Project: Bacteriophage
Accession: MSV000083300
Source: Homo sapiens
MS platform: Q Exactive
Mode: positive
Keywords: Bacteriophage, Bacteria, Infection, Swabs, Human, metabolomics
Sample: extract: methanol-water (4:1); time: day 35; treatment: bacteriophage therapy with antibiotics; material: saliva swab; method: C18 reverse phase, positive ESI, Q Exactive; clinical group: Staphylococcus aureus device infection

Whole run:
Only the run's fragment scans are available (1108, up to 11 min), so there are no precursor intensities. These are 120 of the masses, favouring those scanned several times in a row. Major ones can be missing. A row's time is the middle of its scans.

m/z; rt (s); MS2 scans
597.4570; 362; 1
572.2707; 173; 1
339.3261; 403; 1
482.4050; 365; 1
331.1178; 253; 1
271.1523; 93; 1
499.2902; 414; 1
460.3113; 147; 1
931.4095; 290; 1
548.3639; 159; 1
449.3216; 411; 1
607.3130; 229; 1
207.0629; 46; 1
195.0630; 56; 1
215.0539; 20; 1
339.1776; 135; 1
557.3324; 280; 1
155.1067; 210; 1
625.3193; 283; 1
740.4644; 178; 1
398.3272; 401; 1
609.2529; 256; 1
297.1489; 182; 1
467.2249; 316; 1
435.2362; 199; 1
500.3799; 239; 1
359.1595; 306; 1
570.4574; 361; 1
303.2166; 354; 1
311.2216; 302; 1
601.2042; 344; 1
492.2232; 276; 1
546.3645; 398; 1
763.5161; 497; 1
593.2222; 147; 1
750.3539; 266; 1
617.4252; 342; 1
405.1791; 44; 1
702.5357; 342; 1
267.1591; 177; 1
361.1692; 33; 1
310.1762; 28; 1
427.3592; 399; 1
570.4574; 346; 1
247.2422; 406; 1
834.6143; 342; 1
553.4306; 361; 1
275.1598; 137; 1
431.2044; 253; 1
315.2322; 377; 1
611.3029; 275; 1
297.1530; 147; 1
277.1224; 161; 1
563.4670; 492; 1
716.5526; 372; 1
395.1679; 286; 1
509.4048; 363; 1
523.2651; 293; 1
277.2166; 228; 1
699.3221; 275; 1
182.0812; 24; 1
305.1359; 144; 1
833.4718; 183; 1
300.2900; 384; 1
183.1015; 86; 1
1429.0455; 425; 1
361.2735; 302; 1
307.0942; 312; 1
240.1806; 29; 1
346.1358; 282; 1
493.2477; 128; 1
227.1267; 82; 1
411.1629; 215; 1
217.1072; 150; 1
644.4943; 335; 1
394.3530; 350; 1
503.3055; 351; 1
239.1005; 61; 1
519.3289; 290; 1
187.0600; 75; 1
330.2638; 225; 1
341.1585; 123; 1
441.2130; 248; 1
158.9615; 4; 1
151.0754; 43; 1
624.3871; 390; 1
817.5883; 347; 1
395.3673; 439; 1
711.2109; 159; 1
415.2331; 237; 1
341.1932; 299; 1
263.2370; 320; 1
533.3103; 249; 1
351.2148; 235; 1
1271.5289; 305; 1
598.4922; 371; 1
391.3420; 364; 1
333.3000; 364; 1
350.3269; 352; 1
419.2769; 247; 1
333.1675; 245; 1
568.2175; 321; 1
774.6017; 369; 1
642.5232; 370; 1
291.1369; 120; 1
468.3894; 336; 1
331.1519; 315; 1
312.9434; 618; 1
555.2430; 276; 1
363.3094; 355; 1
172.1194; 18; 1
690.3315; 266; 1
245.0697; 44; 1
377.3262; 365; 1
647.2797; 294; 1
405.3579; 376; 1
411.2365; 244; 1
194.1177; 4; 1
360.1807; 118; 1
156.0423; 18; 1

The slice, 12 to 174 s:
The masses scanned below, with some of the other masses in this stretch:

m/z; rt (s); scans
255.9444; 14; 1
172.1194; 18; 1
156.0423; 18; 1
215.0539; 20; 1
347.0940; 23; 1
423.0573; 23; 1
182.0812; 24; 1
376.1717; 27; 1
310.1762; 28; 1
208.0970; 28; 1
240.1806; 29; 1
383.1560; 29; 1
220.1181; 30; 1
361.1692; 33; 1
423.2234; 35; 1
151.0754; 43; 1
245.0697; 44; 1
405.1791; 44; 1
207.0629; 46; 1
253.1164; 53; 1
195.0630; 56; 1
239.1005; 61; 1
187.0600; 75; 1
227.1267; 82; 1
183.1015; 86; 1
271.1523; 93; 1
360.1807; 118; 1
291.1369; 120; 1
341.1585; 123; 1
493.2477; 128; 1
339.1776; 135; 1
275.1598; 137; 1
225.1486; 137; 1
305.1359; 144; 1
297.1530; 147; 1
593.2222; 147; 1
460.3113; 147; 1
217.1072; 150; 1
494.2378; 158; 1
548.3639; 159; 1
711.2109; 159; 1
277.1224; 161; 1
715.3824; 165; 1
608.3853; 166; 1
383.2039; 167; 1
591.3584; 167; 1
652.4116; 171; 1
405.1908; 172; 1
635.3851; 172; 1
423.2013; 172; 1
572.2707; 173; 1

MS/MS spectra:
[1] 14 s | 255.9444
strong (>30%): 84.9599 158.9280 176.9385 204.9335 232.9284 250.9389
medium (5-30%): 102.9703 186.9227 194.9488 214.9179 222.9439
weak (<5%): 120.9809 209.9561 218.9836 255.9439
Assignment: Likely inorganic or metal-containing ion. (p = 0.80)

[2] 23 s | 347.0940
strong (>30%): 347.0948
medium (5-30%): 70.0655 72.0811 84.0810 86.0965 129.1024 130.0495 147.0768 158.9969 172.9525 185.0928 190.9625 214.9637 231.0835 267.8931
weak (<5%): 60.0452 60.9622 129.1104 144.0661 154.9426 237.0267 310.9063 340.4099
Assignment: Small ions: 147.0768 C5H11N2O3+, 144.0661 C6H10NO3+, 130.0495 C5H8NO3+, 129.1024 C6H13N2O+, 86.0965 C5H12N+, 84.0810 C5H10N+, 72.0811 C4H10N+, 70.0655 C4H8N+. Possible markers: 86.0965 (leucine or isoleucine immonium), 84.0810 (lysine or pipecolate immonium), 70.0655 (proline immonium). Formula: undetermined. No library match.

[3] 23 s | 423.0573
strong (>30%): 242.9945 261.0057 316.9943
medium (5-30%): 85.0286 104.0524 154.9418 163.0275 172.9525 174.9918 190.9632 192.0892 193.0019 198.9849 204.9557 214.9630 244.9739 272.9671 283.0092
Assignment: Mass differences fit C6H10O5 to 261.0057, C6H12O6 to 242.9945. Small ions: 85.0286 C4H5O2+. Formula: undetermined. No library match.

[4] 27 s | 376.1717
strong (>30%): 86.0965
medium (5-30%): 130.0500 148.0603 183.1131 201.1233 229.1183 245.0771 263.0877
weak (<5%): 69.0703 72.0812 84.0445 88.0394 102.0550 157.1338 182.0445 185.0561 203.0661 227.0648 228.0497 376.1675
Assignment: Tentatively Ile-Asp-Glu, CCC(C)C(N)C(=O)NC(CC(=O)O)C(=O)NC(CCC(=O)O)C(=O)O or a related isomer (C15H25N3O8, [M+H]+). (p = 0.52).
Peak assignments:
  m/z 84.0445 C4H6NO+
  m/z 86.0965 C5H12N+
  m/z 88.0394 C3H6NO2+
  m/z 102.0550 C4H8NO2+
  m/z 130.0500 C5H8NO3+
  m/z 148.0603 C5H10NO4+
  m/z 183.1131 C9H15N2O2+
  m/z 185.0561 C7H9N2O4+
  m/z 201.1233 C9H17N2O3+
  m/z 228.0497 C9H10NO6+
  m/z 229.1183 C10H17N2O4+
  m/z 245.0771 C9H13N2O6+
  m/z 263.0877 C9H15N2O7+
  m/z 376.1675 C15H26N3O8+ precursor
Ranked candidates for C15H25N3O8 [M+H]+:
  Ile-Asp-Glu, CCC(C)C(N)C(=O)NC(CC(=O)O)C(=O)NC(CCC(=O)O)C(=O)O: 0.38
  Leu-Asp-Glu, CC(C)CC(N)C(=O)NC(CC(=O)O)C(=O)NC(CCC(=O)O)C(=O)O: 0.05
  not listed: 0.57

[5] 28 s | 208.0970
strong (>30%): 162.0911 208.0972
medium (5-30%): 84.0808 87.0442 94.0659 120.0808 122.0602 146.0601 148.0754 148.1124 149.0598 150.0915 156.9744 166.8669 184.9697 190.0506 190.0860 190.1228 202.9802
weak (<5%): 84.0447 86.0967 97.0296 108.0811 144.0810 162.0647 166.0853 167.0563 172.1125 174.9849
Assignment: C11H14NO3+; most likely C11H13NO3 as [M+H]+. No structure assigned. (p = 0.71).
Peak assignments:
  m/z 84.0447 C4H6NO+
  m/z 84.0808 C5H10N+
  m/z 87.0442 C4H7O2+
  m/z 94.0659 C6H8N+
  m/z 108.0811 C7H10N+
  m/z 120.0808 C8H10N+ (C3H4O3 lost)
  m/z 122.0602 C7H8NO+ (C4H6O2 lost)
  m/z 144.0810 C10H10N+ (CH2O2 + H2O lost)
  m/z 146.0601 C9H8NO+ (C2H6O2 lost)
  m/z 148.0754 C9H10NO+ (C2H4O2 lost)
  m/z 149.0598 C9H9O2+ (C2H5NO lost)
  m/z 150.0915 C9H12NO+ (C2H2O2 lost)
  m/z 162.0911 C10H12NO+ (CH2O2 lost)
  m/z 190.0860 C11H12NO2+ (H2O lost)
  m/z 208.0972 C11H14NO3+ precursor

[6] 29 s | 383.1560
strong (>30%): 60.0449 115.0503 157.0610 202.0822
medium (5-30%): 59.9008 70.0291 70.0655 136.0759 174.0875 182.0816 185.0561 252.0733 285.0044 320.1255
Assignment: Tentatively Ser-Asn-Tyr, NC(=O)CC(NC(=O)C(N)CO)C(=O)NC(Cc1ccc(O)cc1)C(=O)O or a related isomer (C16H22N4O7, [M+H]+). (p = 0.63).
Peak assignments:
  m/z 60.0449 C2H6NO+
  m/z 70.0291 C3H4NO+
  m/z 70.0655 C4H8N+
  m/z 115.0503 C4H7N2O2+
  m/z 136.0759 C8H10NO+
  m/z 157.0610 C6H9N2O3+
  m/z 174.0875 C6H12N3O3+
  m/z 182.0816 C9H12NO3+
  m/z 185.0561 C7H9N2O4+
  m/z 202.0822 C7H12N3O4+
  m/z 252.0733 C11H12N2O5+•
  m/z 320.1255 C15H18N3O5+ (CH5NO2 lost)

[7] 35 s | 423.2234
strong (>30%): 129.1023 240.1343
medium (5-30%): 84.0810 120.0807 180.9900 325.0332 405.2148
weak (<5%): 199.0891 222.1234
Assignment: Likely Glu-Lys-Phe, NCCCCC(NC(=O)C(N)CCC(=O)O)C(=O)NC(Cc1ccccc1)C(=O)O or a close isomer (C20H30N4O6, [M+H]+). (p = 0.74).
Peak assignments:
  m/z 84.0810 C5H10N+
  m/z 120.0807 C8H10N+
  m/z 129.1023 C6H13N2O+
  m/z 222.1234 C11H16N3O2+
  m/z 240.1343 C11H18N3O3+
  m/z 405.2148 C20H29N4O5+ (H2O lost)

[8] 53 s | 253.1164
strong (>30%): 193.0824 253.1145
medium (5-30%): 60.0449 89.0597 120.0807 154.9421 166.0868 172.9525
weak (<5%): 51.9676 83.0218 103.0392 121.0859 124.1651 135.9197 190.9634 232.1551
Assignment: Small ions: 120.0807 C8H10N+, 103.0392 C4H7O3+, 89.0597 C4H9O2+, 60.0449 C2H6NO+. Possible markers: 120.0807 (phenylalanine immonium). Formula: undetermined. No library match.

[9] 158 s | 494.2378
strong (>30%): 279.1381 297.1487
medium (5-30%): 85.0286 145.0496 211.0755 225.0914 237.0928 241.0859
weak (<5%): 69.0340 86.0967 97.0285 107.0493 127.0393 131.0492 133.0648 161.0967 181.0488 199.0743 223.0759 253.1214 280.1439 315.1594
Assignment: C25H36NO9+; most likely C25H32O9 as [M+NH4]+. No structure assigned. Much of the strong signal is not assigned to this ion.

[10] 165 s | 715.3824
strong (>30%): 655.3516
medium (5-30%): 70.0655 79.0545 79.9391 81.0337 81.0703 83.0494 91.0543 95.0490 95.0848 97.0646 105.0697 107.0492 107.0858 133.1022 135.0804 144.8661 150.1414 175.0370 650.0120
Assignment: Small ions: 135.0804 C9H11O+, 107.0858 C8H11+, 107.0492 C7H7O+, 105.0697 C8H9+, 97.0646 C6H9O+, 95.0490 C6H7O+, 91.0543 C7H7+, 83.0494 C5H7O+, 81.0703 C6H9+, 81.0337 C5H5O+, 79.0545 C6H7+, 70.0655 C4H8N+. Formula: undetermined. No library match.

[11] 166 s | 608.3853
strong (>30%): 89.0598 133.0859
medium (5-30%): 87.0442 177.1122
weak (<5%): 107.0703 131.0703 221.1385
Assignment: [M+NH4]+ of C26H54O14. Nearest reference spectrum HO-PEG13-OH, OCCOCCOCCOCCOCCOCCOCCOCCOCCOCCOCCOCCOCCO; the fit is partial, so an isomer is as likely.
Peak assignments:
  m/z 87.0442 C4H7O2+
  m/z 89.0598 C4H9O2+
  m/z 133.0859 C6H13O3+
  m/z 177.1122 C8H17O4+
  m/z 221.1385 C10H21O5+

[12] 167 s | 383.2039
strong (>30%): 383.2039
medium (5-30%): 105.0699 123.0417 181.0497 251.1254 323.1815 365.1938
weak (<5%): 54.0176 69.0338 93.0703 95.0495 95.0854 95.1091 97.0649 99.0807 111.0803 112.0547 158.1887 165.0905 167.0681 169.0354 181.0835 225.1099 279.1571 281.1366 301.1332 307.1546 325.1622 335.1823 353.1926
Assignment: C18H32NaO7+; most likely C18H32O7 as [M+Na]+. No structure assigned. (p = 0.95).
Peak assignments:
  m/z 69.0338 C4H5O+
  m/z 93.0703 C7H9+
  m/z 95.0495 C6H7O+
  m/z 95.0854 C7H11+
  m/z 97.0649 C6H9O+
  m/z 99.0807 C6H11O+
  m/z 105.0699 C8H9+
  m/z 111.0803 C7H11O+
  m/z 123.0417 C5H8NaO2+
  m/z 165.0905 C10H13O2+
  m/z 167.0681 C7H12NaO3+
  m/z 169.0354 C4H9O7+
  m/z 181.0497 C9H9O4+
  m/z 181.0835 C8H14NaO3+
  m/z 225.1099 C10H18NaO4+
  m/z 251.1254 C12H20NaO4+
  m/z 279.1571 C14H24NaO4+
  m/z 281.1366 C13H22NaO5+
  m/z 325.1622 C15H26NaO6+ (C3H6O lost)
  m/z 335.1823 C17H28NaO5+ (CH4O2 lost)
  m/z 353.1926 C17H30NaO6+ (CH2O lost)
  m/z 365.1938 C18H30NaO6+ (H2O lost)
  m/z 383.2039 C18H32NaO7+ precursor

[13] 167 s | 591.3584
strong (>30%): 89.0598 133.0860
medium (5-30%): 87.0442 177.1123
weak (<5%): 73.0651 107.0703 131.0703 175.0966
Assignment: Elutes with scan 11, and together they fit one molecule, C26H54O14, as [M+NH4]+ there and [M+H]+ here. Putatively HO-PEG13-OH (C26H54O14, [M+H]+): C(COCCOCCO)OCCOCCOCCOCCOCCOCCOCCOCCOCCOCCO Isomers are not excluded.
Peak assignments:
  m/z 87.0442 C4H7O2+
  m/z 89.0598 C4H9O2+ (piece *CCOCCO)
  m/z 131.0703 C6H11O3+
  m/z 133.0860 C6H13O3+ (piece *CCOCCOCCO)
  m/z 175.0966 C8H15O4+
  m/z 177.1123 C8H17O4+ (piece *CCOCCOCCOCCO)

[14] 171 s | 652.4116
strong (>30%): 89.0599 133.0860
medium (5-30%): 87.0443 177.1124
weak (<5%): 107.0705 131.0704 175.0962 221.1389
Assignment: Formula C28H58O15, ion [M+NH4]+. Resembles HO-PEG14-OH (OCCOCCOCCOCCOCCOCCOCCOCCOCCOCCOCCOCCOCCOCCO) but not peak for peak; possibly an isomer.
Peak assignments:
  m/z 87.0443 C4H7O2+
  m/z 89.0599 C4H9O2+
  m/z 131.0704 C6H11O3+
  m/z 133.0860 C6H13O3+
  m/z 175.0962 C8H15O4+
  m/z 177.1124 C8H17O4+
  m/z 221.1389 C10H21O5+

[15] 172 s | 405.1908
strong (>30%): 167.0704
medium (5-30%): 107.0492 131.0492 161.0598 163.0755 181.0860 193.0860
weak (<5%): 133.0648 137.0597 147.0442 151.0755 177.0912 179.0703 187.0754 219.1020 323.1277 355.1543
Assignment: Ion formula C22H29O7+; adduct and structure open. (p = 1.00).
Peak assignments:
  m/z 107.0492 C7H7O+
  m/z 131.0492 C9H7O+
  m/z 133.0648 C9H9O+
  m/z 161.0598 C10H9O2+
  m/z 163.0755 C10H11O2+
  m/z 167.0704 C9H11O3+
  m/z 181.0860 C10H13O3+
  m/z 193.0860 C11H13O3+

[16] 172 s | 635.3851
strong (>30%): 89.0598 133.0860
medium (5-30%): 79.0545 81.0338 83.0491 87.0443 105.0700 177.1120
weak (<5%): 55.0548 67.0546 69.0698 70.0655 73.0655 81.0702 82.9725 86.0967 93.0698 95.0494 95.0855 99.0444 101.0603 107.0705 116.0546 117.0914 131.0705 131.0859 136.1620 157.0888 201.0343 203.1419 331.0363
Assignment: Elutes with scan 14, and the two masses fit one molecule, C28H58O15, as [M+NH4]+ there and [M+H]+ here. Likely HO-PEG14-OH, OCCOCCOCCOCCOCCOCCOCCOCCOCCOCCOCCOCCOCCOCCO (C28H58O15, [M+H]+). (p = 0.80).
Peak assignments:
  m/z 79.0545 C6H7+
  m/z 81.0338 C5H5O+
  m/z 83.0491 C5H7O+
  m/z 87.0443 C4H7O2+
  m/z 89.0598 C4H9O2+ (piece *CCOCCO)
  m/z 95.0494 C6H7O+
  m/z 95.0855 C7H11+
  m/z 105.0700 C8H9+
  m/z 133.0860 C6H13O3+ (piece *CCOCCOCCO)
  m/z 177.1120 C8H17O4+ (piece *CCOCCOCCOCCO)
Ranked candidates for C28H58O15 [M+H]+:
  HO-PEG14-OH, OCCOCCOCCOCCOCCOCCOCCOCCOCCOCCOCCOCCOCCOCCO: 0.80
  not listed: 0.20

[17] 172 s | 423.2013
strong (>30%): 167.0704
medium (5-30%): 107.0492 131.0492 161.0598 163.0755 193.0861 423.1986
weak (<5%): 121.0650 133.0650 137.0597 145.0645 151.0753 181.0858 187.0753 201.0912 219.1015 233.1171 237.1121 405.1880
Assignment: Ion formula C22H31O8+; adduct and structure open. (p = 1.00).
Peak assignments:
  m/z 107.0492 C7H7O+
  m/z 131.0492 C9H7O+
  m/z 133.0650 C9H9O+
  m/z 161.0598 C10H9O2+
  m/z 163.0755 C10H11O2+
  m/z 167.0704 C9H11O3+
  m/z 181.0858 C10H13O3+
  m/z 193.0861 C11H13O3+
  m/z 423.1986 C22H31O8+ precursor

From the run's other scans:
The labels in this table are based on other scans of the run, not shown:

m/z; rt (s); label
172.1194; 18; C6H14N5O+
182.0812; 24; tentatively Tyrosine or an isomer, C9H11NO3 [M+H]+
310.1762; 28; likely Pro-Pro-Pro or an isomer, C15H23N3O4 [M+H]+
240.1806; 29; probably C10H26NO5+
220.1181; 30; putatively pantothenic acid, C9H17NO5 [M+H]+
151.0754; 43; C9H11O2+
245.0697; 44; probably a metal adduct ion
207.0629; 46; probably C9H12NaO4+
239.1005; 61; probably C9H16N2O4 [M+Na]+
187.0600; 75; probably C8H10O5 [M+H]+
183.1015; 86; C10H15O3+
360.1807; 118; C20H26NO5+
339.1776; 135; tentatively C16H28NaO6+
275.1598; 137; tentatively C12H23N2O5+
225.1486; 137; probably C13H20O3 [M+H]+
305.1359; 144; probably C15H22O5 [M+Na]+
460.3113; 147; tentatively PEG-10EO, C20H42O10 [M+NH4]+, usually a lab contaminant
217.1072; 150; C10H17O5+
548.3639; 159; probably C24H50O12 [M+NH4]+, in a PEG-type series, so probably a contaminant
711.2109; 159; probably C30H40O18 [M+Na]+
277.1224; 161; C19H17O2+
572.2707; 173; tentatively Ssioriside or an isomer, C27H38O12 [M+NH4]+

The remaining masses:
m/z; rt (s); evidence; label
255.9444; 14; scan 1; probably an inorganic or metal-containing ion
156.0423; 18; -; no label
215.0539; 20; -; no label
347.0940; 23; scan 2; no label
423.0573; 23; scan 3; no label
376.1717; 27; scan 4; tentatively Ile-Asp-Glu or an isomer, C15H25N3O8 [M+H]+
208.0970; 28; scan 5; probably C11H13NO3 [M+H]+
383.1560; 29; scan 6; tentatively Ser-Asn-Tyr or an isomer, C16H22N4O7 [M+H]+
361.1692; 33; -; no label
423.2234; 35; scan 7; likely Glu-Lys-Phe or an isomer, C20H30N4O6 [M+H]+
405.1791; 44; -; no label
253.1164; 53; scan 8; no label
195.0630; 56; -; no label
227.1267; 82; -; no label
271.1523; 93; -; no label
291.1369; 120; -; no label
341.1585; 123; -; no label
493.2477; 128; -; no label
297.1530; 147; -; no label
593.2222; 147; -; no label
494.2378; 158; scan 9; probably C25H32O9 [M+NH4]+ (the spectrum may be mixed)
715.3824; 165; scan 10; no label
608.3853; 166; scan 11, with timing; probably [M+NH4]+ of the molecule that gives 591.3584 (putatively HO-PEG13-OH), usually a lab contaminant
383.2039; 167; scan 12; probably C18H32O7 [M+Na]+
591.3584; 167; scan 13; putatively HO-PEG13-OH, C26H54O14 [M+H]+, usually a lab contaminant
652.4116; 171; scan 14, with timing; probably [M+NH4]+ of the molecule that gives 635.3851 (likely HO-PEG14-OH), usually a lab contaminant
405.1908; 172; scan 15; C22H29O7+
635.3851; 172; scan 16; likely HO-PEG14-OH, C28H58O15 [M+H]+, usually a lab contaminant
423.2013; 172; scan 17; C22H31O8+

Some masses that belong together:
- At 167 s, 2 masses probably come from one molecule, putatively HO-PEG13-OH (C26H54O14), usually a lab contaminant: 591.3584 [M+H]+ and 608.3853 [M+NH4]+.
- At 172 s, 2 masses probably come from one molecule, likely HO-PEG14-OH (C28H58O15), usually a lab contaminant: 635.3851 [M+H]+ and 652.4116 [M+NH4]+.